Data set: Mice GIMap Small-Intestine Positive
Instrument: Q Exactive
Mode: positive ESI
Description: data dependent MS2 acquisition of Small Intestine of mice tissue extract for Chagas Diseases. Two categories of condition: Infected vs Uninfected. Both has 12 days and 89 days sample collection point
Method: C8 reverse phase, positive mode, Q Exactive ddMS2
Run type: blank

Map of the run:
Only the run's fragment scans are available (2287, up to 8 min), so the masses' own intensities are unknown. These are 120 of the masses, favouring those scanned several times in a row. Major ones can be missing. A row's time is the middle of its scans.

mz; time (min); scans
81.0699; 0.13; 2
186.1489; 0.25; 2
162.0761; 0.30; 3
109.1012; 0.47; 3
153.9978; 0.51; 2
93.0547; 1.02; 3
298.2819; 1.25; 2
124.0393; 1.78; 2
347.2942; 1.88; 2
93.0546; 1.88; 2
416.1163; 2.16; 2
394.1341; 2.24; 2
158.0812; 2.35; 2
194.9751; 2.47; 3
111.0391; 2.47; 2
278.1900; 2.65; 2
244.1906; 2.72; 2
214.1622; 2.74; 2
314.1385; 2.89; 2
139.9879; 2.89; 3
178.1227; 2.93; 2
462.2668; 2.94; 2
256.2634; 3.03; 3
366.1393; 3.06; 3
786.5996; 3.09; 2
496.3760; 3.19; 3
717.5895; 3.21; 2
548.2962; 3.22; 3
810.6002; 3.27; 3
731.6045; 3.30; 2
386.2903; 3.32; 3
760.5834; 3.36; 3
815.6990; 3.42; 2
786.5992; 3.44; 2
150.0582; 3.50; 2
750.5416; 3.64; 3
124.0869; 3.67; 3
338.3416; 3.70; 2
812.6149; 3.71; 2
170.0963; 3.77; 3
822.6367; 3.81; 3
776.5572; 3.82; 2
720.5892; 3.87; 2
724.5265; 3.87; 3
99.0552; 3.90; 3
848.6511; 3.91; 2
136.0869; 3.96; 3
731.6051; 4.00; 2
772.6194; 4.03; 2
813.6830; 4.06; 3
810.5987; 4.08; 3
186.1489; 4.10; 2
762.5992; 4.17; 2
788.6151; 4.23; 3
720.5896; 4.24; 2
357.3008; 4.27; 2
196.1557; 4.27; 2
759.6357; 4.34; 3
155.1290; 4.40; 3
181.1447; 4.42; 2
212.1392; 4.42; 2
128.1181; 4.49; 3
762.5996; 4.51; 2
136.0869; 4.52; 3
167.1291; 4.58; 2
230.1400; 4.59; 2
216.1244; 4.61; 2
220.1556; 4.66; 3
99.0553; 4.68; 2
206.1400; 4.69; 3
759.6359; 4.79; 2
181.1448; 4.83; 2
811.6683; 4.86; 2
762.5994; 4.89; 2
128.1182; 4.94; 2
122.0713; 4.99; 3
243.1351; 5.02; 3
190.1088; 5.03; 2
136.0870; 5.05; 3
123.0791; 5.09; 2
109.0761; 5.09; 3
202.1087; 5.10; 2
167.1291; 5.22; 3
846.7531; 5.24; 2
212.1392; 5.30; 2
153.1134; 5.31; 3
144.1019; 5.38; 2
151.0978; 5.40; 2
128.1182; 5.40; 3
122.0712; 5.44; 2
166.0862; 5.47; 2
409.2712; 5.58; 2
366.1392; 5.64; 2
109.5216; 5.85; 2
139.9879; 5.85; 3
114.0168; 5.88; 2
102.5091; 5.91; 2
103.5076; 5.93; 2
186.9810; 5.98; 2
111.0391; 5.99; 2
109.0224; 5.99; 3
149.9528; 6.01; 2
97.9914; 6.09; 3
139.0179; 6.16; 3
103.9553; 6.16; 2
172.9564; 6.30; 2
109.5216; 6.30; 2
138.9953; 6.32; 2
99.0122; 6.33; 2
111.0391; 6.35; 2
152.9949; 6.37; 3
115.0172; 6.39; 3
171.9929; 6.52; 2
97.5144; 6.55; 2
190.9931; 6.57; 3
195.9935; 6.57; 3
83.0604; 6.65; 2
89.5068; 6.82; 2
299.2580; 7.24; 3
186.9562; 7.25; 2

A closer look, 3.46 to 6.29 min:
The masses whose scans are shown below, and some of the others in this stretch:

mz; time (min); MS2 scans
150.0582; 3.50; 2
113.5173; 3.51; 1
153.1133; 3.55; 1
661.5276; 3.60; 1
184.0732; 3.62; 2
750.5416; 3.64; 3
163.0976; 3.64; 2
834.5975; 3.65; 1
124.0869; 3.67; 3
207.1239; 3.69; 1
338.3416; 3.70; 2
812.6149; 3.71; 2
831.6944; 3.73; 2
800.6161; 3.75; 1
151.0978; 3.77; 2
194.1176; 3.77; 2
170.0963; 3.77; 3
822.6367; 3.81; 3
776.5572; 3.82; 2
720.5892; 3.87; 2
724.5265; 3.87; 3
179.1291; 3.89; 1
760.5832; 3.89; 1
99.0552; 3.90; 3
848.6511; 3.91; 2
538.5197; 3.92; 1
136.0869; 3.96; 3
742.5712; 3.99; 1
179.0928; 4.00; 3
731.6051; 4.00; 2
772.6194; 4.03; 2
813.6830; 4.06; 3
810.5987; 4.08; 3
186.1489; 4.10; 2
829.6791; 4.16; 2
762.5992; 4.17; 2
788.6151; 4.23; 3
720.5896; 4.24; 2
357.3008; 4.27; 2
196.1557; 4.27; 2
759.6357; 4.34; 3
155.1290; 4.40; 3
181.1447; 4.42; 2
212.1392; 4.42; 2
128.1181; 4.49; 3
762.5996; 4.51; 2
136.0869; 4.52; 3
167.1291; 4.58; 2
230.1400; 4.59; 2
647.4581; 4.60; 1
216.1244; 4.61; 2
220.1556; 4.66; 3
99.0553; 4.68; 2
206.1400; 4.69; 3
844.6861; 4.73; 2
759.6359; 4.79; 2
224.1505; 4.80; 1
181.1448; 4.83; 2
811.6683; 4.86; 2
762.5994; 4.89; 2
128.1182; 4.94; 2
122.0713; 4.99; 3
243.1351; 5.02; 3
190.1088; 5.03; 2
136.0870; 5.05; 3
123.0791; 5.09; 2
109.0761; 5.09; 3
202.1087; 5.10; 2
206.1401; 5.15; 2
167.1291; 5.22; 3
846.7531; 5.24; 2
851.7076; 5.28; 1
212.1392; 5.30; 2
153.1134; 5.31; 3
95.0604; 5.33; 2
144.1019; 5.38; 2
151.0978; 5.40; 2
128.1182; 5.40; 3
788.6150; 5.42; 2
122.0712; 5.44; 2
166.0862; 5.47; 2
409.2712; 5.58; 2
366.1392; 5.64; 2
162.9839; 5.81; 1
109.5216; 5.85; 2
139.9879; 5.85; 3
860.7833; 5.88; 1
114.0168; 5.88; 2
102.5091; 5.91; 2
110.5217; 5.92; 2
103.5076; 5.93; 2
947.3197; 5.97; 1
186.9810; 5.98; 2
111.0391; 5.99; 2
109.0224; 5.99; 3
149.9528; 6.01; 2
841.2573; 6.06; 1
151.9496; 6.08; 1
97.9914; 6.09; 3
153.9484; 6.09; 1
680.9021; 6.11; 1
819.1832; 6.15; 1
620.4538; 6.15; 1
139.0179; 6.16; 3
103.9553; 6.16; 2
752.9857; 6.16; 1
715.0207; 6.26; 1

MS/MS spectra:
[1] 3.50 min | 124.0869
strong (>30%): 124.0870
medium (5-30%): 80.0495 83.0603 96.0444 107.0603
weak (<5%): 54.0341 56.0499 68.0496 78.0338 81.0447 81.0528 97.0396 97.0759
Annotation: Composition C6H10N3+; not identified further.
Fragment ions: m/z 54.0341 C3H4N+ (C3H6N2 lost); m/z 56.0499 C3H6N+ (C3H4N2 lost); m/z 68.0496 C4H6N+ (C2H4N2 lost); m/z 78.0338 C5H4N+ (CH6N2 lost); m/z 80.0495 C5H6N+ (CH4N2 lost); m/z 81.0447 C4H5N2+ (C2H5N lost); m/z 83.0603 C4H7N2+ (C2H3N lost); m/z 97.0759 C5H9N2+ (HCN lost); m/z 107.0603 C6H7N2+ (NH3 lost); m/z 124.0870 C6H10N3+ precursor

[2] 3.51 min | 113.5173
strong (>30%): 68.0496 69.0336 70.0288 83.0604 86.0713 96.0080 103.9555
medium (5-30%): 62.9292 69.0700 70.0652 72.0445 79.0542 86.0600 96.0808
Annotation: Not annotated.

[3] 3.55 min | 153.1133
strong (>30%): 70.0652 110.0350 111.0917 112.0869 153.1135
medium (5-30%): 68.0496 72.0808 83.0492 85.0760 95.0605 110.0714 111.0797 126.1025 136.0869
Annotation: Composition C7H13N4+; not identified further.
Fragment ions: m/z 68.0496 C4H6N+ (C3H7N3 lost); m/z 70.0652 C4H8N+ (C3H5N3 lost); m/z 72.0808 C4H10N+ (C3H3N3 lost); m/z 85.0760 C4H9N2+ (C3H4N2 lost); m/z 95.0605 C5H7N2+ (C2H6N2 lost); m/z 110.0714 C5H8N3+ (C2H5N lost); m/z 111.0917 C6H11N2+ (CH2N2 lost); m/z 112.0869 C5H10N3+ (C2H3N lost); m/z 126.1025 C6H12N3+ (HCN lost); m/z 136.0869 C7H10N3+ (NH3 lost); m/z 153.1135 C7H13N4+ precursor

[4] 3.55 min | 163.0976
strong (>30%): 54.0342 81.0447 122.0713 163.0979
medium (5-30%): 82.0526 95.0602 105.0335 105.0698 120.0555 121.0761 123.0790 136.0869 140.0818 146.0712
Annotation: Composition C8H11N4+; not identified further.
Fragment ions: m/z 54.0342 C3H4N+; m/z 81.0447 C4H5N2+ (C4H6N2 lost); m/z 95.0602 C5H7N2+ (C3H4N2 lost); m/z 120.0555 C6H6N3+ (C2H5N lost); m/z 121.0761 C7H9N2+ (CH2N2 lost); m/z 122.0713 C6H8N3+ (C2H3N lost); m/z 123.0790 C6H9N3+•; m/z 136.0869 C7H10N3+ (HCN lost); m/z 146.0712 C8H8N3+ (NH3 lost); m/z 163.0979 C8H11N4+ precursor

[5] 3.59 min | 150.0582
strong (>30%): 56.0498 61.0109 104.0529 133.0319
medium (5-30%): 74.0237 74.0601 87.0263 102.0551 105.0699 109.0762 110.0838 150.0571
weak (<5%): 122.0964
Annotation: C5H11NO2S, seen as [M+H]+. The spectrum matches Methionine, OC(=O)C(N)CCSC (MSI level 2). (Organic acids and derivatives > Carboxylic acids and derivatives).
Fragment ions: m/z 56.0498 C3H6N+ (C2H6O2S lost); m/z 61.0109 C2H5S+ (C3H7NO2 lost); m/z 74.0237 C2H4NO2+ (C3H8S lost); m/z 74.0601 C3H8NO+ (C2H4OS lost); m/z 87.0263 C4H7S+ (CH5NO2 lost); m/z 102.0551 C4H8NO2+ (CH4S lost); m/z 104.0529 C4H10NS+ (CH2O2 lost); m/z 133.0319 C5H9O2S+ (NH3 lost); m/z 150.0571 C5H12NO2S+ precursor

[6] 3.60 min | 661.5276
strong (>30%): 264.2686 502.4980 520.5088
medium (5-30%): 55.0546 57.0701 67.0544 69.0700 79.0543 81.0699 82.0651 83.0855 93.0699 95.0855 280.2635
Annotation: Probably PE-Cer 34:1;O2, C36H73N2O6P, as [M+H]+.
Fragment ions: m/z 55.0546 C4H7+; m/z 57.0701 C4H9+; m/z 67.0544 C5H7+; m/z 69.0700 C5H9+; m/z 79.0543 C6H7+; m/z 81.0699 C6H9+; m/z 82.0651 C5H8N+; m/z 83.0855 C6H11+; m/z 93.0699 C7H9+; m/z 95.0855 C7H11+; m/z 264.2686 C18H34N+; m/z 280.2635 C18H34NO+; m/z 502.4980 C34H64NO+; m/z 520.5088 C34H66NO2+

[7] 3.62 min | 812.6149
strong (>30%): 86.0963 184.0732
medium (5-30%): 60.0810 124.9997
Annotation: Level 3: PC 38:3 | C46H86NO8P | [M+H]+.
Fragment ions: m/z 60.0810 C3H10N+; m/z 86.0963 C5H12N+; m/z 124.9997 C2H6O4P+; m/z 184.0732 C5H15NO4P+

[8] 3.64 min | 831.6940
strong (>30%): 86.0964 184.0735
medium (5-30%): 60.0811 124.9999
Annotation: Composition C47H96N2O7P+; not identified further. This ion alone may not settle the call.
Fragment ions: m/z 60.0811 C3H10N+; m/z 86.0964 C5H12N+; m/z 124.9999 C2H6O4P+; m/z 184.0735 C5H15NO4P+

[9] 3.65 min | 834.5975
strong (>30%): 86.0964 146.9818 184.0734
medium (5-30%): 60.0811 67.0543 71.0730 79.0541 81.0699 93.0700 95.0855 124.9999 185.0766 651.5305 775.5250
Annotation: Comes out with scan 7, and together they fit one molecule, C46H86NO8P, as [M+H]+ there and [M+Na]+ here. Going by this scan only: [M+H]+ of PC 40:6, C48H84NO8P.
Fragment ions: m/z 60.0811 C3H10N+; m/z 67.0543 C5H7+; m/z 79.0541 C6H7+; m/z 81.0699 C6H9+; m/z 86.0964 C5H12N+; m/z 93.0700 C7H9+; m/z 95.0855 C7H11+; m/z 124.9999 C2H6O4P+; m/z 184.0734 C5H15NO4P+; m/z 651.5305 C36H76O7P+; m/z 775.5250 C45H76O8P+ (C3H9N lost)

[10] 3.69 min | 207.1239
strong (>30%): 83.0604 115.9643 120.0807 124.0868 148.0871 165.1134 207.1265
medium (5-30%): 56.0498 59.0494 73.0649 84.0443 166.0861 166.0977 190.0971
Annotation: Ion formula probably C10H15N4O+.
Fragment ions: m/z 56.0498 C3H6N+; m/z 59.0494 C3H7O+; m/z 73.0649 C4H9O+; m/z 83.0604 C4H7N2+; m/z 84.0443 C4H6NO+; m/z 120.0807 C8H10N+ (C2H5N3O lost); m/z 124.0868 C6H10N3+ (C4H5NO lost); m/z 148.0871 C8H10N3+ (C2H5NO lost); m/z 165.1134 C8H13N4+ (C2H2O lost); m/z 166.0977 C8H12N3O+ (C2H3N lost); m/z 190.0971 C10H12N3O+ (NH3 lost); m/z 207.1265 C10H15N4O+ precursor

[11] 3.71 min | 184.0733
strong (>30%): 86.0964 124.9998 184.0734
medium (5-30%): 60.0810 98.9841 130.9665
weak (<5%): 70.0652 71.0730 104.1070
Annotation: Composition C5H15NO4P+; not identified further. May be an in-source fragment.
Fragment ions: m/z 60.0810 C3H10N+; m/z 70.0652 C4H8N+; m/z 86.0964 C5H12N+ (H3PO4 lost); m/z 98.9841 H4O4P+ (C5H11N lost); m/z 104.1070 C5H14NO+ (HPO3 lost); m/z 124.9998 C2H6O4P+ (C3H9N lost); m/z 184.0734 C5H15NO4P+ precursor

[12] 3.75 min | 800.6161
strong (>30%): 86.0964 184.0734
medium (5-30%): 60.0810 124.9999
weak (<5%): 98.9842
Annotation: Composition C45H87NO8P+; not identified further. Likely class: Glycerophospholipids.
Fragment ions: m/z 60.0810 C3H10N+; m/z 86.0964 C5H12N+; m/z 98.9842 H4O4P+; m/z 124.9999 C2H6O4P+; m/z 184.0734 C5H15NO4P+

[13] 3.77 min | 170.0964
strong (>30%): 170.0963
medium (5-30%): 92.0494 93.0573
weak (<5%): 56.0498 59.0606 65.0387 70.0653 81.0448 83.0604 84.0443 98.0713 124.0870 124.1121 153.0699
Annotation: Composition C12H12N+; not identified further. Likely class: Benzene and substituted derivatives.
Fragment ions: m/z 56.0498 C3H6N+; m/z 65.0387 C5H5+; m/z 70.0653 C4H8N+; m/z 92.0494 C6H6N+ (C6H6 lost); m/z 93.0573 C6H7N+•; m/z 153.0699 C12H9+ (NH3 lost); m/z 170.0963 C12H12N+ precursor

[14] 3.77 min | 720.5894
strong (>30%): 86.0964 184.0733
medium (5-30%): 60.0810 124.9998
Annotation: ether phosphatidylcholine; PC O-32:0; C40H82NO7P; [M+H]+.
Fragment ions: m/z 60.0810 C3H10N+; m/z 86.0964 C5H12N+; m/z 124.9998 C2H6O4P+; m/z 184.0733 C5H15NO4P+

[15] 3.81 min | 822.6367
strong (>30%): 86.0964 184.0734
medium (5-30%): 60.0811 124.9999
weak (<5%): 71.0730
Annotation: [M+H]+ of PC O-40:5, C48H88NO7P (rule-based lipid annotation).
Fragment ions: m/z 60.0811 C3H10N+; m/z 86.0964 C5H12N+; m/z 124.9999 C2H6O4P+; m/z 184.0734 C5H15NO4P+

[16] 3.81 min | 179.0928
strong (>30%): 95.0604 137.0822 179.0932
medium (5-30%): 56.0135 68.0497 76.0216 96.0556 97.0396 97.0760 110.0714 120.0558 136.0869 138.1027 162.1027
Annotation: Composition C8H11N4O+; not identified further.
Fragment ions: m/z 56.0135 C2H2NO+; m/z 68.0497 C4H6N+; m/z 95.0604 C5H7N2+ (C3H4N2O lost); m/z 96.0556 C4H6N3+ (C4H5NO lost); m/z 97.0396 C4H5N2O+ (C4H6N2 lost); m/z 97.0760 C5H9N2+ (C3H2N2O lost); m/z 110.0714 C5H8N3+ (C3H3NO lost); m/z 120.0558 C6H6N3+ (C2H5NO lost); m/z 136.0869 C7H10N3+ (HNCO lost); m/z 137.0822 C6H9N4+ (C2H2O lost); m/z 179.0932 C8H11N4O+ precursor

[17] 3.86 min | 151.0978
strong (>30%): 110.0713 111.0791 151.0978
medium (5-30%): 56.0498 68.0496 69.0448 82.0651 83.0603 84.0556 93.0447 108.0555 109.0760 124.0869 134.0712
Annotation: Composition C7H11N4+; not identified further.
Fragment ions: m/z 56.0498 C3H6N+ (C4H5N3 lost); m/z 68.0496 C4H6N+ (C3H5N3 lost); m/z 69.0448 C3H5N2+ (C4H6N2 lost); m/z 82.0651 C5H8N+ (C2H3N3 lost); m/z 83.0603 C4H7N2+ (C3H4N2 lost); m/z 84.0556 C3H6N3+ (C4H5N lost); m/z 93.0447 C5H5N2+ (C2H6N2 lost); m/z 108.0555 C5H6N3+ (C2H5N lost); m/z 109.0760 C6H9N2+ (CH2N2 lost); m/z 110.0713 C5H8N3+ (C2H3N lost); m/z 124.0869 C6H10N3+ (HCN lost); m/z 134.0712 C7H8N3+ (NH3 lost); m/z 151.0978 C7H11N4+ precursor

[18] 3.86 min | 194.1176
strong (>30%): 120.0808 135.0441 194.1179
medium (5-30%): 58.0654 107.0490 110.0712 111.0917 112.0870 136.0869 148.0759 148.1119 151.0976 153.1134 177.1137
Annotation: Composition C11H16NO2+; not identified further.
Fragment ions: m/z 58.0654 C3H8N+; m/z 107.0490 C7H7O+ (C4H9NO lost); m/z 120.0808 C8H10N+ (C3H6O2 lost); m/z 135.0441 C8H7O2+ (C3H9N lost); m/z 148.0759 C9H10NO+ (C2H6O lost); m/z 148.1119 C10H14N+ (CH2O2 lost); m/z 194.1179 C11H16NO2+ precursor

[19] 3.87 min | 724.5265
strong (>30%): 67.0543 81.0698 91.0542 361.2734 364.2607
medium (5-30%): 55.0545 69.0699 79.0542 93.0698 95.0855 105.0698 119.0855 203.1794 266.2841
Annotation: Composition C41H75NO7P+; not identified further. Likely class: Glycerophospholipids.
Fragment ions: m/z 55.0545 C4H7+; m/z 67.0543 C5H7+; m/z 69.0699 C5H9+; m/z 79.0542 C6H7+; m/z 81.0698 C6H9+; m/z 91.0542 C7H7+; m/z 93.0698 C7H9+; m/z 95.0855 C7H11+; m/z 105.0698 C8H9+; m/z 119.0855 C9H11+; m/z 203.1794 C15H23+; m/z 266.2841 C18H36N+; m/z 361.2734 C23H37O3+; m/z 364.2607 C18H39NO4P+

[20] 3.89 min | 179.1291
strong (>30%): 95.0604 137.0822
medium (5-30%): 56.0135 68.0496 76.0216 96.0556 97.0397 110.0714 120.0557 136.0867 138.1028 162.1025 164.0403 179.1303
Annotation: Composition C9H15N4+; not identified further.
Fragment ions: m/z 68.0496 C4H6N+; m/z 95.0604 C5H7N2+ (C4H8N2 lost); m/z 96.0556 C4H6N3+ (C5H9N lost); m/z 110.0714 C5H8N3+ (C4H7N lost); m/z 120.0557 C6H6N3+ (C3H9N lost); m/z 136.0867 C7H10N3+ (C2H5N lost); m/z 137.0822 C6H9N4+ (C3H6 lost); m/z 138.1028 C7H12N3+ (C2H3N lost); m/z 162.1025 C9H12N3+ (NH3 lost); m/z 179.1303 C9H15N4+ precursor

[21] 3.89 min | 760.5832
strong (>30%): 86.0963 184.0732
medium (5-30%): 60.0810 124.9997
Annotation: Fragments are those of a phosphatidylcholine. Mass fits PC 34:1, C42H82NO8P, as [M+H]+.
Fragment ions: m/z 60.0810 C3H10N+; m/z 86.0963 C5H12N+; m/z 124.9997 C2H6O4P+; m/z 184.0732 C5H15NO4P+

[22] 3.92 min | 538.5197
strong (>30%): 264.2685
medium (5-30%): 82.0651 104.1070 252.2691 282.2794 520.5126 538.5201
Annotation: Lipid: Cer 18:1;O2/16:0 (C34H67NO3, [M+H]+). Double-bond positions are not determined.
Fragment ions: m/z 82.0651 C5H8N+; m/z 252.2691 C17H34N+; m/z 264.2685 C18H34N+; m/z 282.2794 C18H36NO+; m/z 538.5201 C34H68NO3+ precursor

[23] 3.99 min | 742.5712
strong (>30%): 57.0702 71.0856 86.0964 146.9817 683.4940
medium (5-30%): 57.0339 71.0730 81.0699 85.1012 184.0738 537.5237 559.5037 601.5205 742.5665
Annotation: Ion formula probably C40H82NNaO7P+.
Fragment ions: m/z 57.0339 C3H5O+; m/z 57.0702 C4H9+; m/z 71.0856 C5H11+; m/z 81.0699 C6H9+; m/z 85.1012 C6H13+; m/z 86.0964 C5H12N+; m/z 146.9817 C2H5NaO4P+; m/z 537.5237 C35H69O3+; m/z 601.5205 C39H69O4+; m/z 742.5665 C40H82NNaO7P+ precursor

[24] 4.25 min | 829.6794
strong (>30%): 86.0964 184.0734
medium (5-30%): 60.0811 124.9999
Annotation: Ion formula probably C47H94N2O7P+.
Fragment ions: m/z 60.0811 C3H10N+; m/z 86.0964 C5H12N+; m/z 124.9999 C2H6O4P+; m/z 184.0734 C5H15NO4P+

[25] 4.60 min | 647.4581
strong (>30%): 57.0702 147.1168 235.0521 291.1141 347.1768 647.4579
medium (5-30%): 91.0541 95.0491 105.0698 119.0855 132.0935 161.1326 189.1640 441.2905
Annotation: Tentatively Irgafos 168, CC(C)(C)c1ccc(OP(Oc2ccc(C(C)(C)C)cc2C(C)(C)C)Oc2ccc(C(C)(C)C)cc2C(C)(C)C)c(C(C)(C)C)c1 (C42H63O3P, [M+H]+). Likely class: Benzene and substituted derivatives.
Fragment ions: m/z 57.0702 C4H9+; m/z 91.0541 C7H7+; m/z 105.0698 C8H9+; m/z 119.0855 C9H11+; m/z 147.1168 C11H15+; m/z 161.1326 C12H17+; m/z 189.1640 C14H21+; m/z 235.0521 C12H12O3P+; m/z 291.1141 C16H20O3P+; m/z 347.1768 C20H28O3P+; m/z 647.4579 C42H64O3P+ precursor
Candidates for C42H63O3P [M+H]+, with the chance of each: 0.51 Irgafos 168, CC(C)(C)c1ccc(OP(Oc2ccc(C(C)(C)C)cc2C(C)(C)C)Oc2ccc(C(C)(C)C)cc2C(C)(C)C)c(C(C)(C)C)c1; 0.07 tris(3,5-ditert-butylphenyl) phosphite, CC(C)(C)c1cc(OP(Oc2cc(C(C)(C)C)cc(C(C)(C)C)c2)Oc2cc(C(C)(C)C)cc(C(C)(C)C)c2)cc(C(C)(C)C)c1; 0.42 not listed

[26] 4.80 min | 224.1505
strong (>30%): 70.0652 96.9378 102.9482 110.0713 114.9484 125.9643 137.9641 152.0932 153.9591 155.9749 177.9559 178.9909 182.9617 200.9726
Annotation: Ion formula probably C10H18N5O+. This ion alone may not settle the call. Some main peaks are unassigned, so the spectrum may be mixed.

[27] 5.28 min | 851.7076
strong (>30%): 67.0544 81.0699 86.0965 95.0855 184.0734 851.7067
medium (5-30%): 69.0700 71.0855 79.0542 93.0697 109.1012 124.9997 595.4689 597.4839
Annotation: Low-mass fragments fit 109.1012 C8H13+, 95.0855 C7H11+, 93.0697 C7H9+, 86.0965 C5H12N+, 81.0699 C6H9+, 79.0542 C6H7+, 71.0855 C5H11+, 69.0700 C5H9+, 67.0544 C5H7+.

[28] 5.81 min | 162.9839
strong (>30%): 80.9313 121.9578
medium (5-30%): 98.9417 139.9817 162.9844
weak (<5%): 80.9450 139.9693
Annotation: Likely inorganic or metal-containing ion.

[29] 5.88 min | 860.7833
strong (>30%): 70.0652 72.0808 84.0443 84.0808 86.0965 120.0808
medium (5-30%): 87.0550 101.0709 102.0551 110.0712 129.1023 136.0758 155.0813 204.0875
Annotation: Low-mass fragments fit 155.0813 C7H11N2O2+, 136.0758 C8H10NO+, 129.1023 C6H13N2O+, 120.0808 C8H10N+, 110.0712 C5H8N3+, 102.0551 C4H8NO2+, 101.0709 C4H9N2O+, 87.0550 C3H7N2O+, 86.0965 C5H12N+, 84.0808 C5H10N+, 84.0443 C4H6NO+, 72.0808 C4H10N+, 70.0652 C4H8N+.

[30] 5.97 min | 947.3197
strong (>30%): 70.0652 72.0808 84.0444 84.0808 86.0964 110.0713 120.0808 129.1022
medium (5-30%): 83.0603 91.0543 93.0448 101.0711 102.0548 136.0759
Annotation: Low-mass fragments fit 136.0759 C8H10NO+, 129.1022 C6H13N2O+, 120.0808 C8H10N+, 110.0713 C5H8N3+, 102.0548 C4H8NO2+, 101.0711 C4H9N2O+, 93.0448 C5H5N2+, 91.0543 C7H7+, 86.0964 C5H12N+, 84.0808 C5H10N+, 84.0444 C4H6NO+, 83.0603 C4H7N2+, 72.0808 C4H10N+, 70.0652 C4H8N+.

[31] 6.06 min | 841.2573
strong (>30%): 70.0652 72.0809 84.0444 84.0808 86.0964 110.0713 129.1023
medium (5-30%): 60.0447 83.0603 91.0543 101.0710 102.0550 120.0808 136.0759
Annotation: Low-mass fragments fit 136.0759 C8H10NO+, 129.1023 C6H13N2O+, 120.0808 C8H10N+, 110.0713 C5H8N3+, 102.0550 C4H8NO2+, 101.0710 C4H9N2O+, 91.0543 C7H7+, 86.0964 C5H12N+, 84.0808 C5H10N+, 84.0444 C4H6NO+, 83.0603 C4H7N2+, 72.0809 C4H10N+, 70.0652 C4H8N+, 60.0447 C2H6NO+.

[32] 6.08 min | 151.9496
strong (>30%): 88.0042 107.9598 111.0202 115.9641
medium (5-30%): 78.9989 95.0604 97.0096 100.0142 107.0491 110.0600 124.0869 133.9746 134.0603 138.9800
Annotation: Neutral losses: CO2 to 107.9598.

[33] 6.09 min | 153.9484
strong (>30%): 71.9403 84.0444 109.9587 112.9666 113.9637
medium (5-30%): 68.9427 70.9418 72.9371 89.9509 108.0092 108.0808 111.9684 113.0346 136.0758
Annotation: Neutral losses: CO2 to 109.9587.

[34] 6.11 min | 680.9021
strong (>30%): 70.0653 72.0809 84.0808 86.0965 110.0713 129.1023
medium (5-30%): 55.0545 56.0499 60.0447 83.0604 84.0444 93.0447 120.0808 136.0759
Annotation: Low-mass fragments fit 136.0759 C8H10NO+, 129.1023 C6H13N2O+, 120.0808 C8H10N+, 110.0713 C5H8N3+, 93.0447 C5H5N2+, 86.0965 C5H12N+, 84.0808 C5H10N+, 84.0444 C4H6NO+, 83.0604 C4H7N2+, 72.0809 C4H10N+, 70.0653 C4H8N+, 60.0447 C2H6NO+, 56.0499 C3H6N+, 55.0545 C4H7+.

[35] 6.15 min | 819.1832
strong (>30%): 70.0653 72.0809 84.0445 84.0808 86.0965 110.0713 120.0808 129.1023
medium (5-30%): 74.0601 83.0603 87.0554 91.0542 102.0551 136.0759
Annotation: Low-mass fragments fit 136.0759 C8H10NO+, 129.1023 C6H13N2O+, 120.0808 C8H10N+, 110.0713 C5H8N3+, 102.0551 C4H8NO2+, 91.0542 C7H7+, 87.0554 C3H7N2O+, 86.0965 C5H12N+, 84.0808 C5H10N+, 84.0445 C4H6NO+, 83.0603 C4H7N2+, 74.0601 C3H8NO+, 72.0809 C4H10N+, 70.0653 C4H8N+.

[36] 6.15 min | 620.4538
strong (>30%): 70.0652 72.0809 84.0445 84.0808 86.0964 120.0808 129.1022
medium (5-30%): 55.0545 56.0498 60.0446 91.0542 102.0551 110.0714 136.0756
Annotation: Tentative formulas, best first: C37H58N5O3+ 0.09. Low-mass fragments fit 136.0756 C8H10NO+, 129.1022 C6H13N2O+, 120.0808 C8H10N+, 110.0714 C5H8N3+, 102.0551 C4H8NO2+, 91.0542 C7H7+, 86.0964 C5H12N+, 84.0808 C5H10N+, 84.0445 C4H6NO+, 72.0809 C4H10N+, 70.0652 C4H8N+, 60.0446 C2H6NO+, 56.0498 C3H6N+, 55.0545 C4H7+.

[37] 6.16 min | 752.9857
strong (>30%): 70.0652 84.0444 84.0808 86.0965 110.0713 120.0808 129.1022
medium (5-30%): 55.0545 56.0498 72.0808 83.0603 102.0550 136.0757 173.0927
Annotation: Low-mass fragments fit 173.0927 C7H13N2O3+, 136.0757 C8H10NO+, 129.1022 C6H13N2O+, 120.0808 C8H10N+, 110.0713 C5H8N3+, 102.0550 C4H8NO2+, 86.0965 C5H12N+, 84.0808 C5H10N+, 84.0444 C4H6NO+, 83.0603 C4H7N2+, 72.0808 C4H10N+, 70.0652 C4H8N+, 56.0498 C3H6N+, 55.0545 C4H7+.

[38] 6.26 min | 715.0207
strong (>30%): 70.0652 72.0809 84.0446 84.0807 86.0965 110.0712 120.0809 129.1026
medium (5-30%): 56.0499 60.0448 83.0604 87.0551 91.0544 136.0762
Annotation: Low-mass fragments fit 136.0762 C8H10NO+, 129.1026 C6H13N2O+, 120.0809 C8H10N+, 110.0712 C5H8N3+, 91.0544 C7H7+, 87.0551 C3H7N2O+, 86.0965 C5H12N+, 84.0807 C5H10N+, 84.0446 C4H6NO+, 83.0604 C4H7N2+, 72.0809 C4H10N+, 70.0652 C4H8N+, 60.0448 C2H6NO+, 56.0499 C3H6N+.

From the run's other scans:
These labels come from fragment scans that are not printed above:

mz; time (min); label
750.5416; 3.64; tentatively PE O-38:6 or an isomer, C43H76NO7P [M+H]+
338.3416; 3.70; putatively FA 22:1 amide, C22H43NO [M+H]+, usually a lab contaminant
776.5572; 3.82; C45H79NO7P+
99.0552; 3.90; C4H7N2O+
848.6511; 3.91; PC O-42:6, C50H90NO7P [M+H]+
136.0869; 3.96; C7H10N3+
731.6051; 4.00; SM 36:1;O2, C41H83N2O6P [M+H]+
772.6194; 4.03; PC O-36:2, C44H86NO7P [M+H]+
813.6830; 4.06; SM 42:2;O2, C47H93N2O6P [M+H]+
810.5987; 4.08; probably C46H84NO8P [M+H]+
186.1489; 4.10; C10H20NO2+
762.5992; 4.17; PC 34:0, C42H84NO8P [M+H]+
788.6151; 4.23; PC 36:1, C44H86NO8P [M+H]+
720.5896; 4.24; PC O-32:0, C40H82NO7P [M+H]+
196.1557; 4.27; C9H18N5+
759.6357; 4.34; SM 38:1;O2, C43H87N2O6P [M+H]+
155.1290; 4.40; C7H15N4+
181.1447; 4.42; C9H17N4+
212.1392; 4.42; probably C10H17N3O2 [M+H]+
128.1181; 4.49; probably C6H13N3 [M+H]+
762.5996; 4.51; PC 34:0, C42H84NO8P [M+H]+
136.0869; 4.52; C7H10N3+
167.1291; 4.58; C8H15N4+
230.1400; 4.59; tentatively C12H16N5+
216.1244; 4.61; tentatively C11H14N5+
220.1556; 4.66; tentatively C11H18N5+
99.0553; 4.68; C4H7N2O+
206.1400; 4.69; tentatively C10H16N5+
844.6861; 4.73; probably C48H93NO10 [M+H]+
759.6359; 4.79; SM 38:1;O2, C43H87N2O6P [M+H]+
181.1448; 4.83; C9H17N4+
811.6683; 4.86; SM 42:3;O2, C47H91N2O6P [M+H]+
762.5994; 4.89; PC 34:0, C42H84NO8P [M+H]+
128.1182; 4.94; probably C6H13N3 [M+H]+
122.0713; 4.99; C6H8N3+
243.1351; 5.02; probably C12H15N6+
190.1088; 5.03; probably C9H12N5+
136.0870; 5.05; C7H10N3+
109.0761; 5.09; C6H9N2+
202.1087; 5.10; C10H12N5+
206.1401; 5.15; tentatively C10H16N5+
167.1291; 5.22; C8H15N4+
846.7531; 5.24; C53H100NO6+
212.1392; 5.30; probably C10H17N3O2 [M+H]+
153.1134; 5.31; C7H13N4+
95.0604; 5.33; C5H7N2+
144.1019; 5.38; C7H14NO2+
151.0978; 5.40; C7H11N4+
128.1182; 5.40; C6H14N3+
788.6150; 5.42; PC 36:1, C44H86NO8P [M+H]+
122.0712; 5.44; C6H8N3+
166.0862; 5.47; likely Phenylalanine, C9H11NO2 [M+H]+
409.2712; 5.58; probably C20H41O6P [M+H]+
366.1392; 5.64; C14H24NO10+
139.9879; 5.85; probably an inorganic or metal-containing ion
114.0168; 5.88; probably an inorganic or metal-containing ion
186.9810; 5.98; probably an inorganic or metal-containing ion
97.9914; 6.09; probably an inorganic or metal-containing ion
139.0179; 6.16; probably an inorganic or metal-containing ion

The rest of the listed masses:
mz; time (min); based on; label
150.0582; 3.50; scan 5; putatively Methionine, C5H11NO2S [M+H]+
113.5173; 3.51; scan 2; unknown
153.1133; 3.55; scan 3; C7H13N4+
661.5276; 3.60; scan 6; likely PE-Cer 34:1;O2, C36H73N2O6P [M+H]+
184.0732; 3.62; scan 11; C5H15NO4P+
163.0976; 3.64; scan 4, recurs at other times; C8H11N4+ (perhaps background, or a peak's tail)
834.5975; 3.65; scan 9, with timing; PC 40:6, C48H84NO8P [M+H]+, though it may just be [M+Na]+ of the molecule that gives 812.6149 (PC 38:3)
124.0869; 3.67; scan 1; C6H10N3+
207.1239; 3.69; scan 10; tentatively C10H15N4O+
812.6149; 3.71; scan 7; PC 38:3, C46H86NO8P [M+H]+
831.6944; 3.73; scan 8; probably C47H96N2O7P+
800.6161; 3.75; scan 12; C45H87NO8P+
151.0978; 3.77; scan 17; C7H11N4+
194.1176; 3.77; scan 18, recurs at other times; C11H16NO2+ (perhaps background, or a peak's tail)
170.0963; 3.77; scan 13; C12H12N+
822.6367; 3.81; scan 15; PC O-40:5, C48H88NO7P [M+H]+
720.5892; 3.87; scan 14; PC O-32:0, C40H82NO7P [M+H]+
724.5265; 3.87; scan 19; C41H75NO7P+
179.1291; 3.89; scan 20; C9H15N4+
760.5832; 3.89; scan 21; PC 34:1, C42H82NO8P [M+H]+
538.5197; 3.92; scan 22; Cer 18:1;O2/16:0, C34H67NO3 [M+H]+
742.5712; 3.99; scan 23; tentatively C40H82NNaO7P+
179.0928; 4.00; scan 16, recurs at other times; C8H11N4O+ (perhaps background, or a peak's tail)
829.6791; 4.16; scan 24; tentatively C47H94N2O7P+
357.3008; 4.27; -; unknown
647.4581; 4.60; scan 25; tentatively Irgafos 168, C42H63O3P [M+H]+, usually a lab contaminant
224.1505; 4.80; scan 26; tentatively C10H18N5O+ (the spectrum may be mixed)
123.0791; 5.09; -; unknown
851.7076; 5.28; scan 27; unknown
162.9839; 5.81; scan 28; probably an inorganic or metal-containing ion
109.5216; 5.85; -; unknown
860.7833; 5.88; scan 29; unknown
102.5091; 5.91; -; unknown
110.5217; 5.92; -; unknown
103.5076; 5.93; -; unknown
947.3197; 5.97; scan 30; unknown
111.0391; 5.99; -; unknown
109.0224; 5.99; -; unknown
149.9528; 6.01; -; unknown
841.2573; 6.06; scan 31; unknown
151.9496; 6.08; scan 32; unknown
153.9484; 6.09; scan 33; unknown
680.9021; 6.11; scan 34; unknown
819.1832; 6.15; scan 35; unknown
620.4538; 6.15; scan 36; unknown
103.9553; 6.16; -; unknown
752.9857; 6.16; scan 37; unknown
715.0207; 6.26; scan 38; unknown